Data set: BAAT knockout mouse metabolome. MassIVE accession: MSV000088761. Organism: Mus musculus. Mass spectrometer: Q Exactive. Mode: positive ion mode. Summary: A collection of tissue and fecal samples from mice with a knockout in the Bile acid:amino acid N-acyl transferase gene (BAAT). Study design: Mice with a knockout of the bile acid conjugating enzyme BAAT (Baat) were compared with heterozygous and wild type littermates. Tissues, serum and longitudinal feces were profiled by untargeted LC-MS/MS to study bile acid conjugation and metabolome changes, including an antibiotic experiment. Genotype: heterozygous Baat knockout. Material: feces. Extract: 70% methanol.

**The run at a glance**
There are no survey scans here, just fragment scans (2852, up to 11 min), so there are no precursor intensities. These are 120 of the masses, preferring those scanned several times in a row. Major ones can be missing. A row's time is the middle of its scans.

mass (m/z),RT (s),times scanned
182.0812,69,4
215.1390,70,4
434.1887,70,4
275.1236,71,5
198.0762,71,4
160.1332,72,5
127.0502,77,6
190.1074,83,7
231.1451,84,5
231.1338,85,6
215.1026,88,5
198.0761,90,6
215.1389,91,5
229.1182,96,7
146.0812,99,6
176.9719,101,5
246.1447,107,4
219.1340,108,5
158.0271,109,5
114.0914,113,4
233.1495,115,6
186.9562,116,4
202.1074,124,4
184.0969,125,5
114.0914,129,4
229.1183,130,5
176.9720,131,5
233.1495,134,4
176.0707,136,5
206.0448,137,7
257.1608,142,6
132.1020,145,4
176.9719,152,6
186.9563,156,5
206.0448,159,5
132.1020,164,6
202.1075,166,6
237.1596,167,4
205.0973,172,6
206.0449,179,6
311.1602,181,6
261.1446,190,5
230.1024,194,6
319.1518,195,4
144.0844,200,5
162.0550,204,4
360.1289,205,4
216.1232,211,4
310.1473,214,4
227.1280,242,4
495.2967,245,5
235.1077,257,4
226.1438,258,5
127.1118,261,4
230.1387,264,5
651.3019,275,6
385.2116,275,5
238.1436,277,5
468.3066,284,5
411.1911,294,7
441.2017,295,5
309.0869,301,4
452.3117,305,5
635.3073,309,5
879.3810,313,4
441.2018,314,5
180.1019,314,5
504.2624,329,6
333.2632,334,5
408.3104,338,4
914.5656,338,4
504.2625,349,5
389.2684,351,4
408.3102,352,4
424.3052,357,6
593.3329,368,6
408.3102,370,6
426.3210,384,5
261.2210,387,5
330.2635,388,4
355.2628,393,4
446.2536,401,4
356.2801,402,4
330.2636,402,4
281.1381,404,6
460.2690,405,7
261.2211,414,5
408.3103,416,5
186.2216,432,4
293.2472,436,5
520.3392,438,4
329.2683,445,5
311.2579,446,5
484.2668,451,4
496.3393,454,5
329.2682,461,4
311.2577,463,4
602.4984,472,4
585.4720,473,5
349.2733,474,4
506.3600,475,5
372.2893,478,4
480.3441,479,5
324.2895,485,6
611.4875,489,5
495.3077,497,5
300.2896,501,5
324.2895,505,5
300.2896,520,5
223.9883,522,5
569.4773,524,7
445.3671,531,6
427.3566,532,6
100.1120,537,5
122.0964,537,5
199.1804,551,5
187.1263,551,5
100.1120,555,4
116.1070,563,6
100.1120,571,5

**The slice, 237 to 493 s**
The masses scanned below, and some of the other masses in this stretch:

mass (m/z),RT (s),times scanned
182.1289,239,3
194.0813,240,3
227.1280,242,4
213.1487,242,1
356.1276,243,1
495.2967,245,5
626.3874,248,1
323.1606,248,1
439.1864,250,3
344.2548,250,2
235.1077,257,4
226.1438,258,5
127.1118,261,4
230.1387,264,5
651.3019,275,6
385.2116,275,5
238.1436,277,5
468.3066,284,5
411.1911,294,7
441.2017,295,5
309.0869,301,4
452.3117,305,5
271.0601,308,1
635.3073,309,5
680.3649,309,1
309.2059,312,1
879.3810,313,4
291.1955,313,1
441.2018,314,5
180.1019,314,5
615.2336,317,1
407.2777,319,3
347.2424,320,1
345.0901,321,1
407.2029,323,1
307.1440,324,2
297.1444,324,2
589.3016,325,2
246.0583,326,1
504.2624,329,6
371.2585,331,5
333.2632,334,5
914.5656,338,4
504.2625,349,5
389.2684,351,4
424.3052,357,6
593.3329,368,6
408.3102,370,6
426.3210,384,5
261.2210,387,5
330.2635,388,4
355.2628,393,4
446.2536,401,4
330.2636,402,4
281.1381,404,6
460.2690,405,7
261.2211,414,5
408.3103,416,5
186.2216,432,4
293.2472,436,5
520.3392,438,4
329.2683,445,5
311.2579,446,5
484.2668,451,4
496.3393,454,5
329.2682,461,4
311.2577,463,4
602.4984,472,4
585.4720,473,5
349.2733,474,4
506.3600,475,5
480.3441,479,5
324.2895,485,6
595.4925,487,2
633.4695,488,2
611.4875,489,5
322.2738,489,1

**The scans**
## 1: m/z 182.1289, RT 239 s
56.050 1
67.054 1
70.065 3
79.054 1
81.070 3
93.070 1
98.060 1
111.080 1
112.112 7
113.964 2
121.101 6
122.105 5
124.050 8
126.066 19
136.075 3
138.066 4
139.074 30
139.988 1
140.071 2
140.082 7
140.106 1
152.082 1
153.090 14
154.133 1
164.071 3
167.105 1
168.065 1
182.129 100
C9H16N3O+; most likely C9H15N3O as [M+H]+. No structure assigned. Estimated probability 0.88.
Fragment ions: 70.065 C4H8N+ | 79.054 C6H7+ | 81.070 C6H9+ | 112.112 C7H14N+ loss of C2H2N2O | 124.050 C5H6N3O+ loss of C4H10 | 126.066 C5H8N3O+ loss of C4H8 | 136.075 C8H10NO+ loss of CH6N2 | 138.066 C6H8N3O+ loss of C3H8 | 139.074 C6H9N3O+• | 140.082 C6H10N3O+ loss of C3H6 | 152.082 C7H10N3O+ loss of C2H6 | 153.090 C7H11N3O+• | 154.133 C8H16N3+ loss of CO | 182.129 precursor

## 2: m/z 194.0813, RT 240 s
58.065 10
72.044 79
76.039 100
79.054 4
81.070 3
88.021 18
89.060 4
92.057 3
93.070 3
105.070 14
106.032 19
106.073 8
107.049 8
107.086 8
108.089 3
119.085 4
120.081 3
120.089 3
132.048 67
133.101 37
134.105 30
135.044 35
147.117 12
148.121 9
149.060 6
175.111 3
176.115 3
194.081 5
Tentatively Phenylacetylglycine, O=C(O)CNC(=O)Cc1ccccc1 (C10H11NO3, [M+H]+). A better scan would help confirm this. Estimated probability 0.69.
Fragment ions: 58.065 C3H8N+ | 72.044 C3H6NO+ | 76.039 C2H6NO2+ | 79.054 C6H7+ | 89.060 C4H9O2+ | 105.070 C8H9+ loss of C2H3NO3 | 107.049 C7H7O+ loss of C3H5NO2 | 107.086 C8H11+ loss of C2HNO3 | 119.085 C9H11+ loss of CHNO3 | 135.044 C8H7O2+ loss of C2H5NO | 149.060 C9H9O2+ loss of CH3NO | 194.081 precursor
Structure candidates for C10H11NO3 [M+H]+, most likely first: Phenylacetylglycine, O=C(O)CNC(=O)Cc1ccccc1, p=0.69 | something else, p=0.31

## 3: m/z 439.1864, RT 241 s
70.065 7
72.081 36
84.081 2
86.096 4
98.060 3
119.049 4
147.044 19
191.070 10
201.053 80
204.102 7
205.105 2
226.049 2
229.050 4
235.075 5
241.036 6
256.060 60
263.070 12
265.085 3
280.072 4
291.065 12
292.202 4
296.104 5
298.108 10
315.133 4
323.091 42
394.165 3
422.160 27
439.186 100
C24H27N2O6+; most likely C24H26N2O6 as [M+H]+. No structure assigned. A better scan would help confirm this. Estimated probability 0.81.
Fragment ions: 70.065 C4H8N+ | 72.081 C4H10N+ | 86.096 C5H12N+ | 98.060 C5H8NO+ | 119.049 C8H7O+ | 147.044 C9H7O2+ | 191.070 C11H11O3+ | 204.102 C12H14NO2+ | 229.050 C13H9O4+ | 235.075 C16H11O2+ | 256.060 C14H10NO4+ | 263.070 C17H11O3+ | 291.065 C18H11O4+ | 298.108 C17H16NO4+ | 315.133 C17H19N2O4+ | 323.091 C19H15O5+ | 394.165 C23H24NO5+ loss of CH3NO | 422.160 C24H24NO6+ loss of NH3 | 439.186 precursor

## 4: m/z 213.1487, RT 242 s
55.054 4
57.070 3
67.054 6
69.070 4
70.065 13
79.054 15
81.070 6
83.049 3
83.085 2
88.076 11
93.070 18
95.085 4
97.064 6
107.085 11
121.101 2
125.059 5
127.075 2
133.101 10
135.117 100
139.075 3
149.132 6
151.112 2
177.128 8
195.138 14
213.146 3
Precursor loses H2O to 195.138. Low-mass fragments fit 149.132 C11H17+, 135.117 C10H15+, 107.085 C8H11+, 97.064 C6H9O+, 93.070 C7H9+, 81.070 C6H9+, 79.054 C6H7+, 67.054 C5H7+.

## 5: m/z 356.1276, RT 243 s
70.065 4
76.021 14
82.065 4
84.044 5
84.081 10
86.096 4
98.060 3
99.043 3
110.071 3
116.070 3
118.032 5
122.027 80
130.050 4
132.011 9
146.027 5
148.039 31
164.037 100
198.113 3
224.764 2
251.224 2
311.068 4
Candidate ion formulas, none certain: C15H22N3O5S+, score 0.35. Low-mass fragments fit 84.081 C5H10N+.

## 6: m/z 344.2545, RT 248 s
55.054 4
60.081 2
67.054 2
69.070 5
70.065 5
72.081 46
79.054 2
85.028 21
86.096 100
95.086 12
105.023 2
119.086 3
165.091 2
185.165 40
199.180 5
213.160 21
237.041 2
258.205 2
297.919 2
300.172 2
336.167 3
C17H34N3O4+; most likely C17H33N3O4 as [M+H]+. No structure assigned. Estimated probability 0.96. Class: Polypeptides.
Fragment ions: 55.054 C4H7+ | 69.070 C5H9+ | 70.065 C4H8N+ | 72.081 C4H10N+ | 85.028 C4H5O2+ | 86.096 C5H12N+ | 95.086 C7H11+ | 185.165 C10H21N2O+ | 199.180 C11H23N2O+ | 213.160 C11H21N2O2+
Structure candidates for C17H33N3O4 [M+H]+, most likely first: Val-Ile-Ile, CCC(C)C(NC(=O)C(NC(=O)C(N)C(C)C)C(C)CC)C(=O)O, p=0.06 | Val-Ile-Leu, CCC(C)C(NC(=O)C(N)C(C)C)C(=O)NC(CC(C)C)C(=O)O, p=0.04 | Val-Leu-Ile, CCC(C)C(NC(=O)C(CC(C)C)NC(=O)C(N)C(C)C)C(=O)O, p=0.03 | something else, p=0.87

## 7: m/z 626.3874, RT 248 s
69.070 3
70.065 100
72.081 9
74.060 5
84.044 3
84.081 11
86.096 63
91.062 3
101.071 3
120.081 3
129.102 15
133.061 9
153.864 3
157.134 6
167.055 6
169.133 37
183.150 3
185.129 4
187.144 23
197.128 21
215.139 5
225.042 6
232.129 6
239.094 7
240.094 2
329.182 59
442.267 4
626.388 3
Best ion formula, uncertain: C29H52N7O8+. A better scan would help confirm this. Estimated probability 0.70.
Fragment ions: 70.065 C4H8N+ | 72.081 C4H10N+ | 74.060 C3H8NO+ | 84.081 C5H10N+ | 86.096 C5H12N+ | 129.102 C6H13N2O+ | 133.061 C4H9N2O3+ | 157.134 C8H17N2O+ | 169.133 C9H17N2O+ | 187.144 C9H19N2O2+ | 197.128 C10H17N2O2+ | 215.139 C10H19N2O3+ | 232.129 C9H18N3O4+ | 329.182 C14H25N4O5+ | 626.388 precursor

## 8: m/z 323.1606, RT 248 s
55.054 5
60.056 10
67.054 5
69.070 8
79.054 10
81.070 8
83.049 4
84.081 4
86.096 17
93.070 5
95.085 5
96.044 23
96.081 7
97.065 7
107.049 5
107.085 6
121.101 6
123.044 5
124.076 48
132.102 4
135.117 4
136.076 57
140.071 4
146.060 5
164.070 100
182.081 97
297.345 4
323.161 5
Candidate ion formulas, none certain: C16H23N2O5+, score 0.30. Low-mass fragments fit 136.076 C8H10NO+, 124.076 C7H10NO+, 123.044 C7H7O2+, 121.101 C9H13+, 107.085 C8H11+, 97.065 C6H9O+, 96.081 C6H10N+, 96.044 C5H6NO+, 93.070 C7H9+, 86.096 C5H12N+, 81.070 C6H9+, 79.054 C6H7+, 69.070 C5H9+, 55.054 C4H7+.

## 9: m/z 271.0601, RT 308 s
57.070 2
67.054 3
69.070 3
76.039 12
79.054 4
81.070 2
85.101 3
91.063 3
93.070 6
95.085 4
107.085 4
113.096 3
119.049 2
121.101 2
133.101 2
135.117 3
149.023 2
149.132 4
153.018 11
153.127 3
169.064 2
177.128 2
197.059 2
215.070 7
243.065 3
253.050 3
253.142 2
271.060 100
Ion formula C15H11O5+; adduct and structure open.

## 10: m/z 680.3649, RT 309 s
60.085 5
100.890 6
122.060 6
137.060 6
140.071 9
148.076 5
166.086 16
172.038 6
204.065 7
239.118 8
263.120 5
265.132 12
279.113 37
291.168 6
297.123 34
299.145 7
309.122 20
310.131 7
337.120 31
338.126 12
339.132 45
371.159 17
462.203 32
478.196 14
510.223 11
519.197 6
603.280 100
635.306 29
Precursor loses C2H7N to 635.306. Low-mass fragments fit 122.060 C7H8NO+.

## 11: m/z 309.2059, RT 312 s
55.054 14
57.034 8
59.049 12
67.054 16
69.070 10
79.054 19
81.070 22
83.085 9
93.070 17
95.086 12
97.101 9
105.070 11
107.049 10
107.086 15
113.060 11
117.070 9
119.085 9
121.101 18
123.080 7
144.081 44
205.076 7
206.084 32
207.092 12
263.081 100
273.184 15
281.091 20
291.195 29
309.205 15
Ion formula C18H29O4+; adduct and structure open. A better scan would help confirm this.

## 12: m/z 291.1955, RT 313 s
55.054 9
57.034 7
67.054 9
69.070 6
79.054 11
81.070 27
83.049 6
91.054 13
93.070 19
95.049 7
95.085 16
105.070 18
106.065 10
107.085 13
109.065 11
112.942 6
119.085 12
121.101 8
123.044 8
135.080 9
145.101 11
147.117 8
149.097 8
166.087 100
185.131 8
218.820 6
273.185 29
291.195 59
Ion formula C18H27O3+; adduct and structure open. Estimated probability 0.97.
Fragment ions: 55.054 C4H7+ | 57.034 C3H5O+ | 67.054 C5H7+ | 69.070 C5H9+ | 79.054 C6H7+ | 81.070 C6H9+ | 83.049 C5H7O+ | 91.054 C7H7+ | 93.070 C7H9+ | 95.049 C6H7O+ | 95.085 C7H11+ | 105.070 C8H9+ | 107.085 C8H11+ | 109.065 C7H9O+ | 119.085 C9H11+ | 121.101 C9H13+ | 123.044 C7H7O2+ | 135.080 C9H11O+ | 145.101 C11H13+ | 147.117 C11H15+ | 149.097 C10H13O+ | 273.185 C18H25O2+ loss of H2O | 291.195 precursor

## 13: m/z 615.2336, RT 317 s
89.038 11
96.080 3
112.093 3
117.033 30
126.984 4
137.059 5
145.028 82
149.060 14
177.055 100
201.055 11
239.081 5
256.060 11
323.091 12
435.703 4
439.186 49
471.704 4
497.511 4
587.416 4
Best ion formula, uncertain: C34H35N2O9+. Estimated probability 0.78.
Fragment ions: 89.038 C7H5+ | 117.033 C8H5O+ | 137.059 C8H9O2+ | 145.028 C9H5O2+ | 149.060 C9H9O2+ | 177.055 C10H9O3+ | 201.055 C12H9O3+ | 239.081 C14H11N2O2+ | 256.060 C14H10NO4+ | 323.091 C19H15O5+ | 439.186 C24H27N2O6+

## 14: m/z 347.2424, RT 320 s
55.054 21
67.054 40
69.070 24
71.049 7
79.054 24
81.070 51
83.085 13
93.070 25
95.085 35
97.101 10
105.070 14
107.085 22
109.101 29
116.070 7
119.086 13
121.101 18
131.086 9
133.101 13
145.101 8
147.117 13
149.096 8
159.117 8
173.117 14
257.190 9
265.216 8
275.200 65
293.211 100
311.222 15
C18H35O6+; most likely C18H34O6 as [M+H]+. No structure assigned. Estimated probability 0.97. Class: Fatty Acyls.
Fragment ions: 55.054 C4H7+ | 67.054 C5H7+ | 69.070 C5H9+ | 71.049 C4H7O+ | 79.054 C6H7+ | 81.070 C6H9+ | 83.085 C6H11+ | 93.070 C7H9+ | 95.085 C7H11+ | 97.101 C7H13+ | 105.070 C8H9+ | 107.085 C8H11+ | 109.101 C8H13+ | 119.086 C9H11+ | 121.101 C9H13+ | 131.086 C10H11+ | 133.101 C10H13+ | 145.101 C11H13+ | 147.117 C11H15+ | 149.096 C10H13O+ | 159.117 C12H15+ | 173.117 C9H17O3+ | 257.190 C18H25O+ | 265.216 C17H29O2+ | 275.200 C18H27O2+ | 293.211 C18H29O3+ loss of 3 H2O | 311.222 C18H31O4+ loss of 2 H2O

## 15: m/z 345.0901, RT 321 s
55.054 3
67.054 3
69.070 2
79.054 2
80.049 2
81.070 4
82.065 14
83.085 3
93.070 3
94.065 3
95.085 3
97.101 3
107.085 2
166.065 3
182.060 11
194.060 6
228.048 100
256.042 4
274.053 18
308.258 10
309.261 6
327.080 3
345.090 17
C17H17N2O4S+; most likely C17H16N2O4S as [M+H]+. No structure assigned. Estimated probability 0.81.
Fragment ions: 82.065 C5H8N+ | 182.060 C12H8NO+ | 194.060 C13H8NO+ | 228.048 C13H10NOS+ | 256.042 C14H10NO2S+ loss of C3H7NO2 | 274.053 C14H12NO3S+ loss of C3H5NO | 345.090 precursor

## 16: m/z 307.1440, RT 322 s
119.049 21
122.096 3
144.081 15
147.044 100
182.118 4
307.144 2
Tentatively O=C(C=Cc1ccc(O)cc1)NCCc1c[nH]c2ccccc12 (C19H18N2O2, [M+H]+). Estimated probability 0.56. Class: Indoles and derivatives.
Fragment ions: 119.049 C8H7O+ | 144.081 C10H10N+ | 147.044 C9H7O2+ | 307.144 precursor
Structure candidates for C19H18N2O2 [M+H]+, most likely first: O=C(C=Cc1ccc(O)cc1)NCCc1c[nH]c2ccccc12, p=0.56 | O=C(C=Cc1ccc(O)cc1)NCCc1cc2ccccc2[nH]1, p=0.03 | something else, p=0.41

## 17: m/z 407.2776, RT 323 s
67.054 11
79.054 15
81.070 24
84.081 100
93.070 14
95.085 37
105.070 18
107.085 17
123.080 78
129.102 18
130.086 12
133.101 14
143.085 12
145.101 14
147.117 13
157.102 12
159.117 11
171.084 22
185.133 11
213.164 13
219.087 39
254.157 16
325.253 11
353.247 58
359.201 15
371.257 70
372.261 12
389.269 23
Precursor loses 2 H2O to 371.257. Low-mass fragments fit 159.117 C12H15+, 157.102 C12H13+, 147.117 C11H15+, 145.101 C11H13+, 143.085 C11H11+, 133.101 C10H13+, 130.086 C6H12NO2+, 129.102 C6H13N2O+, 123.080 C8H11O+, 107.085 C8H11+, 105.070 C8H9+, 95.085 C7H11+, 93.070 C7H9+, 84.081 C5H10N+, 81.070 C6H9+, 79.054 C6H7+, 67.054 C5H7+.

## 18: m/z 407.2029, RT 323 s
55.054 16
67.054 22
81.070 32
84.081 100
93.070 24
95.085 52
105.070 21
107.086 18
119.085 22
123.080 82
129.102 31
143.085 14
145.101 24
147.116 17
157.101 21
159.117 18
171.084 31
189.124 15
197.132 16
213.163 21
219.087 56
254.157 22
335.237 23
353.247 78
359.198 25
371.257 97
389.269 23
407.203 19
C18H35N2O4S2+; most likely C18H34N2O4S2 as [M+H]+. No structure assigned. Estimated probability 0.77. Class: Carboxylic acids and derivatives.
Fragment ions: 55.054 C4H7+ | 67.054 C5H7+ | 81.070 C6H9+ | 84.081 C5H10N+ | 93.070 C7H9+ | 95.085 C7H11+ | 105.070 C8H9+ | 107.086 C8H11+ | 119.085 C9H11+ | 123.080 C8H11O+ | 129.102 C6H13N2O+ | 143.085 C11H11+ | 145.101 C11H13+ | 147.116 C11H15+ | 157.101 C12H13+ | 159.117 C12H15+ | 171.084 C9H15OS+ | 189.124 C8H17N2O3+ | 197.132 C15H17+ | 213.163 C16H21+ | 219.087 C10H19OS2+ | 254.157 C14H24NOS+ | 335.237 C16H35N2O3S+ loss of C2OS | 359.198 C17H31N2O4S+ loss of CH4S | 407.203 precursor

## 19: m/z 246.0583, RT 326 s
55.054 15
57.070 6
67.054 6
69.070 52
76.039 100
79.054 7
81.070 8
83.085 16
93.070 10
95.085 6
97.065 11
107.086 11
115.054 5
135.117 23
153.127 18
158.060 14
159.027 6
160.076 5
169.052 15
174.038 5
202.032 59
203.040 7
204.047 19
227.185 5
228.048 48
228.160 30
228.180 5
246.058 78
C13H12NO2S+; most likely C13H11NO2S as [M+H]+. No structure assigned. A better scan would help confirm this. Estimated probability 0.79.
Fragment ions: 55.054 C4H7+ | 67.054 C5H7+ | 76.039 C2H6NO2+ | 79.054 C6H7+ | 93.070 C7H9+ | 115.054 C9H7+ | 158.060 C10H8NO+ loss of C3H4OS | 159.027 C10H7S+ loss of C3H5NO2 | 160.076 C10H10NO+ loss of C3H2OS | 169.052 C11H7NO+• | 174.038 C10H8NS+ loss of C3H4O2 | 202.032 C11H8NOS+ loss of C2H4O | 204.047 C11H10NOS+ loss of C2H2O | 228.048 C13H10NOS+ loss of H2O | 246.058 precursor

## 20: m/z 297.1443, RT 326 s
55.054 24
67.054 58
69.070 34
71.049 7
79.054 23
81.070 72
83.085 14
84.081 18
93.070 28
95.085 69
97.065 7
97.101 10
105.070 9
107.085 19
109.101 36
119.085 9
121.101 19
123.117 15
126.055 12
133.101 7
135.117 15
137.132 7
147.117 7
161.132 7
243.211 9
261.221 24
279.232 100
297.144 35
C14H21N2O5+; most likely C14H20N2O5 as [M+H]+. No structure assigned. Estimated probability 0.89. Class: Carboxylic acids and derivatives. A better scan would help confirm this.
Fragment ions: 55.054 C4H7+ | 67.054 C5H7+ | 69.070 C5H9+ | 71.049 C4H7O+ | 79.054 C6H7+ | 81.070 C6H9+ | 83.085 C6H11+ | 84.081 C5H10N+ | 93.070 C7H9+ | 95.085 C7H11+ | 97.065 C6H9O+ | 97.101 C7H13+ | 105.070 C8H9+ | 107.085 C8H11+ | 109.101 C8H13+ | 119.085 C9H11+ | 121.101 C9H13+ | 123.117 C9H15+ | 126.055 C6H8NO2+ | 133.101 C10H13+ | 135.117 C10H15+ | 137.132 C10H17+ | 147.117 C11H15+ | 161.132 C12H17+ | 297.144 precursor
Structure candidates for C14H20N2O5 [M+H]+, most likely first: CC(=O)NC(CCCCn1cc(O)c(=O)cc1C)C(=O)O (in silico), p=0.09 | CC(=O)NC(CCCCn1ccc(=O)c(O)c1C)C(=O)O (in silico), p=0.06 | something else, p=0.85

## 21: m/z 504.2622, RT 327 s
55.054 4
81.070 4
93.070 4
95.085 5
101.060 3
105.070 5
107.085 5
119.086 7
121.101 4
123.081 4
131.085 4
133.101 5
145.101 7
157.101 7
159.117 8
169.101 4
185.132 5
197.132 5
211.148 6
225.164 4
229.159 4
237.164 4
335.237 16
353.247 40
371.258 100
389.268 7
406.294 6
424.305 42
Ion formula C24H42NO8S+; adduct and structure open. Some main peaks are unassigned, so the spectrum may be mixed.

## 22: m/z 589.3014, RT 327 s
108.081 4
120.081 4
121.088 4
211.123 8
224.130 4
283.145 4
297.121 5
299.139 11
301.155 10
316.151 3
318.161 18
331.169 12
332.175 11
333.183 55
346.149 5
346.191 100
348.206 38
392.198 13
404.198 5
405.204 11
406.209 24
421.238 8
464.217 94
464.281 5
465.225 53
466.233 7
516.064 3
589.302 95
C33H41N4O6+; most likely C33H40N4O6 as [M+H]+. No structure assigned. Estimated probability 0.85. Class: Tetrapyrroles and derivatives.
Fragment ions: 108.081 C7H10N+ | 211.123 C14H15N2+ | 299.139 C17H19N2O3+ | 301.155 C17H21N2O3+ | 318.161 C22H22O2+• | 331.169 C23H23O2+ | 332.175 C21H22N3O+ | 333.183 C21H23N3O+• | 346.191 C22H24N3O+ | 348.206 C22H26N3O+ | 405.204 C24H27N3O3+• | 406.209 C21H30N2O6+• | 464.217 C26H30N3O5+ | 464.281 C29H38NO4+ | 465.225 C26H31N3O5+• | 466.233 C26H32N3O5+ | 589.302 precursor
Structure candidates for C33H40N4O6 [M+H]+, most likely first: CC=C1C(=CC2=NC(=Cc3[nH]c(CC4NC(=O)C(CC)=C4C)c(C)c3CCC(=O)O)C(CCC(=O)O)=C2C)NC(=O)C1C (in silico), p=0.10 | something else, p=0.90

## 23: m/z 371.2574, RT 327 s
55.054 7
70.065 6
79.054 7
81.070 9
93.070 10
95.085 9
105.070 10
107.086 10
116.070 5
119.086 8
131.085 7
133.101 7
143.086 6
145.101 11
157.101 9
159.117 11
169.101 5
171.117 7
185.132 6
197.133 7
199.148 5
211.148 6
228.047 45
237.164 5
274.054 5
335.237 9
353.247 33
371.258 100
Precursor loses H2O to 353.247, 2 H2O to 335.237. Low-mass fragments fit 171.117 C13H15+, 169.101 C13H13+, 159.117 C12H15+, 157.101 C12H13+, 145.101 C11H13+, 143.086 C11H11+, 133.101 C10H13+, 131.085 C10H11+, 119.086 C9H11+, 116.070 C5H10NO2+, 107.086 C8H11+, 105.070 C8H9+, 95.085 C7H11+, 93.070 C7H9+, 81.070 C6H9+, 79.054 C6H7+, 70.065 C4H8N+, 55.054 C4H7+.

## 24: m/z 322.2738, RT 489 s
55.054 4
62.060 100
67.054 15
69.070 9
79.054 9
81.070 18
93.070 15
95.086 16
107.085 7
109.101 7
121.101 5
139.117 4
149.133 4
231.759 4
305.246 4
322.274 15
A weak lead: NAE 18:3, C20H35NO2, [M+H]+. Estimated probability 0.95.
Fragment ions: 62.060 C2H8NO+ | 67.054 C5H7+ | 69.070 C5H9+ | 79.054 C6H7+ | 81.070 C6H9+ | 93.070 C7H9+ | 95.086 C7H11+ | 107.085 C8H11+ | 109.101 C8H13+ | 121.101 C9H13+ | 149.133 C11H17+ | 322.274 precursor

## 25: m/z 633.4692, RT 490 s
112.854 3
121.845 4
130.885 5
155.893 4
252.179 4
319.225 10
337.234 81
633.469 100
Best ion formula, uncertain: C36H66NaO7+. Estimated probability 0.74. Class: Fatty Acyls.
Fragment ions: 319.225 C18H32NaO3+ | 337.234 C18H34NaO4+ | 633.469 precursor

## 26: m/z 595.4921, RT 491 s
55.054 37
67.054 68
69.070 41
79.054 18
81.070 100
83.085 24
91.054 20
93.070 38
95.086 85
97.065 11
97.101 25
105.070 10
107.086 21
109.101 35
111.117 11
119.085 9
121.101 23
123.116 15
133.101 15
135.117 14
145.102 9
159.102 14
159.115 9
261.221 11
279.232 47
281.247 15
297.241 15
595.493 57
Best ion formula, uncertain: C36H67O6+.
Fragment ions: 55.054 C4H7+ | 67.054 C5H7+ | 69.070 C5H9+ | 79.054 C6H7+ | 81.070 C6H9+ | 83.085 C6H11+ | 91.054 C7H7+ | 93.070 C7H9+ | 95.086 C7H11+ | 97.065 C6H9O+ | 97.101 C7H13+ | 105.070 C8H9+ | 107.086 C8H11+ | 109.101 C8H13+ | 111.117 C8H15+ | 119.085 C9H11+ | 121.101 C9H13+ | 123.116 C9H15+ | 133.101 C10H13+ | 135.117 C10H15+ | 145.102 C11H13+ | 159.102 C8H15O3+ | 261.221 C18H29O+ | 279.232 C18H31O2+ | 281.247 C18H33O2+ | 595.493 precursor

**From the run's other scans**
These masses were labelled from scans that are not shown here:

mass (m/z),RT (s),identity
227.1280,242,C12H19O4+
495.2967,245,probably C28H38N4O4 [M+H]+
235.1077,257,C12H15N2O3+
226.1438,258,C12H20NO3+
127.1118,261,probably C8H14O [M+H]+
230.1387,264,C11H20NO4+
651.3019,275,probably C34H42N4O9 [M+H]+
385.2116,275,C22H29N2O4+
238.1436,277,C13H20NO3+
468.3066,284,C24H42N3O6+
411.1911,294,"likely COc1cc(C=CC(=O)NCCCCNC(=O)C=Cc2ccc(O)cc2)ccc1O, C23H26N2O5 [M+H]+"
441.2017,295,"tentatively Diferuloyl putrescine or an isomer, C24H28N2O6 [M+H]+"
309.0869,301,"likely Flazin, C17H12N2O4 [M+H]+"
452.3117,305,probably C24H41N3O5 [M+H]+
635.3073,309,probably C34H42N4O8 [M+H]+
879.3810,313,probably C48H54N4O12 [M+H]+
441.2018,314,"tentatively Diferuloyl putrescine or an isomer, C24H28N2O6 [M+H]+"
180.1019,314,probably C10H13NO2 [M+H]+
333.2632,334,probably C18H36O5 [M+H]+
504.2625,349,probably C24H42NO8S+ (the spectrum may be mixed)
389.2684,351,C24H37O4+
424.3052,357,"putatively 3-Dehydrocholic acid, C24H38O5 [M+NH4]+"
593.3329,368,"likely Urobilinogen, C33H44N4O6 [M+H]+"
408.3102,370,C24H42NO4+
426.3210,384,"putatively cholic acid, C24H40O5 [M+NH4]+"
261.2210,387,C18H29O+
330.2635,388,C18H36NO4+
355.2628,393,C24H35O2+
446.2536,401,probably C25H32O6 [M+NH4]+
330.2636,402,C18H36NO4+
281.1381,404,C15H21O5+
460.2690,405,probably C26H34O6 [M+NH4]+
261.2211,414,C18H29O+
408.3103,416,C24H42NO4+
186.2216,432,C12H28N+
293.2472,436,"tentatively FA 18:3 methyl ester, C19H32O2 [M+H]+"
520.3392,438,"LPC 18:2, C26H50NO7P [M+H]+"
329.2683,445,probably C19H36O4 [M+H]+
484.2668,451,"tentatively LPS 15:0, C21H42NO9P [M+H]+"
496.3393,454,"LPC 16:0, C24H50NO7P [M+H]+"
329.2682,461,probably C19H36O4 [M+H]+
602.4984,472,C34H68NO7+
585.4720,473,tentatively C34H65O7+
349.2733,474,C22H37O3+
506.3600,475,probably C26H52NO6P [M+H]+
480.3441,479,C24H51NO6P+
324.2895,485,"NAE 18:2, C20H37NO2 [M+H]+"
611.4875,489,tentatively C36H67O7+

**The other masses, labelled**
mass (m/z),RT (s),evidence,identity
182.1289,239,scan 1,probably C9H15N3O [M+H]+
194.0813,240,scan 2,"tentatively Phenylacetylglycine, C10H11NO3 [M+H]+"
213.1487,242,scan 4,unlabelled
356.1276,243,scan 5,unlabelled
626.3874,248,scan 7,tentatively C29H52N7O8+
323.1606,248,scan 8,unlabelled
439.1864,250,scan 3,probably C24H26N2O6 [M+H]+
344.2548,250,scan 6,probably C17H33N3O4 [M+H]+
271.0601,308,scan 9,probably C15H11O5+
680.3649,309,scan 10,unlabelled
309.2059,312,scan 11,probably C18H29O4+
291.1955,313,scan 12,C18H27O3+
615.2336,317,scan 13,tentatively C34H35N2O9+
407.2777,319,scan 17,unlabelled
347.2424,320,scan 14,probably C18H34O6 [M+H]+
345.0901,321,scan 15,probably C17H16N2O4S [M+H]+
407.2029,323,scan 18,probably C18H34N2O4S2 [M+H]+
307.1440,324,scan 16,"tentatively O=C(C=Cc1ccc(O)cc1)NCCc1c[nH]c2ccccc12, C19H18N2O2 [M+H]+"
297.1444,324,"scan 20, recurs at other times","probably C14H20N2O5 [M+H]+ (perhaps background, or a peak's tail)"
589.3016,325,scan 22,probably C33H40N4O6 [M+H]+
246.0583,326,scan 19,probably C13H11NO2S [M+H]+
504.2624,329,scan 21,probably C24H42NO8S+ (the spectrum may be mixed)
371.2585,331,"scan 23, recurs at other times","unlabelled (perhaps background, or a peak's tail)"
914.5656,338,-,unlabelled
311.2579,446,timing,probably [M+H-H2O]+ of the molecule that gives 329.2683 (C19H36O4)
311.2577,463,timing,probably [M+H-H2O]+ of the molecule that gives 329.2682 (C19H36O4)
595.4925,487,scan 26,tentatively C36H67O6+
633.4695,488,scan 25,tentatively C36H66NaO7+
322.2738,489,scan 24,"tentatively NAE 18:3, C20H35NO2 [M+H]+"

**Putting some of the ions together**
- At 445 s, 2 masses probably come from one molecule, C19H36O4: 329.2683 [M+H]+ and 311.2579 [M+H-H2O]+.
- At 461 s, 2 masses probably come from one molecule, C19H36O4: 329.2682 [M+H]+ and 311.2577 [M+H-H2O]+.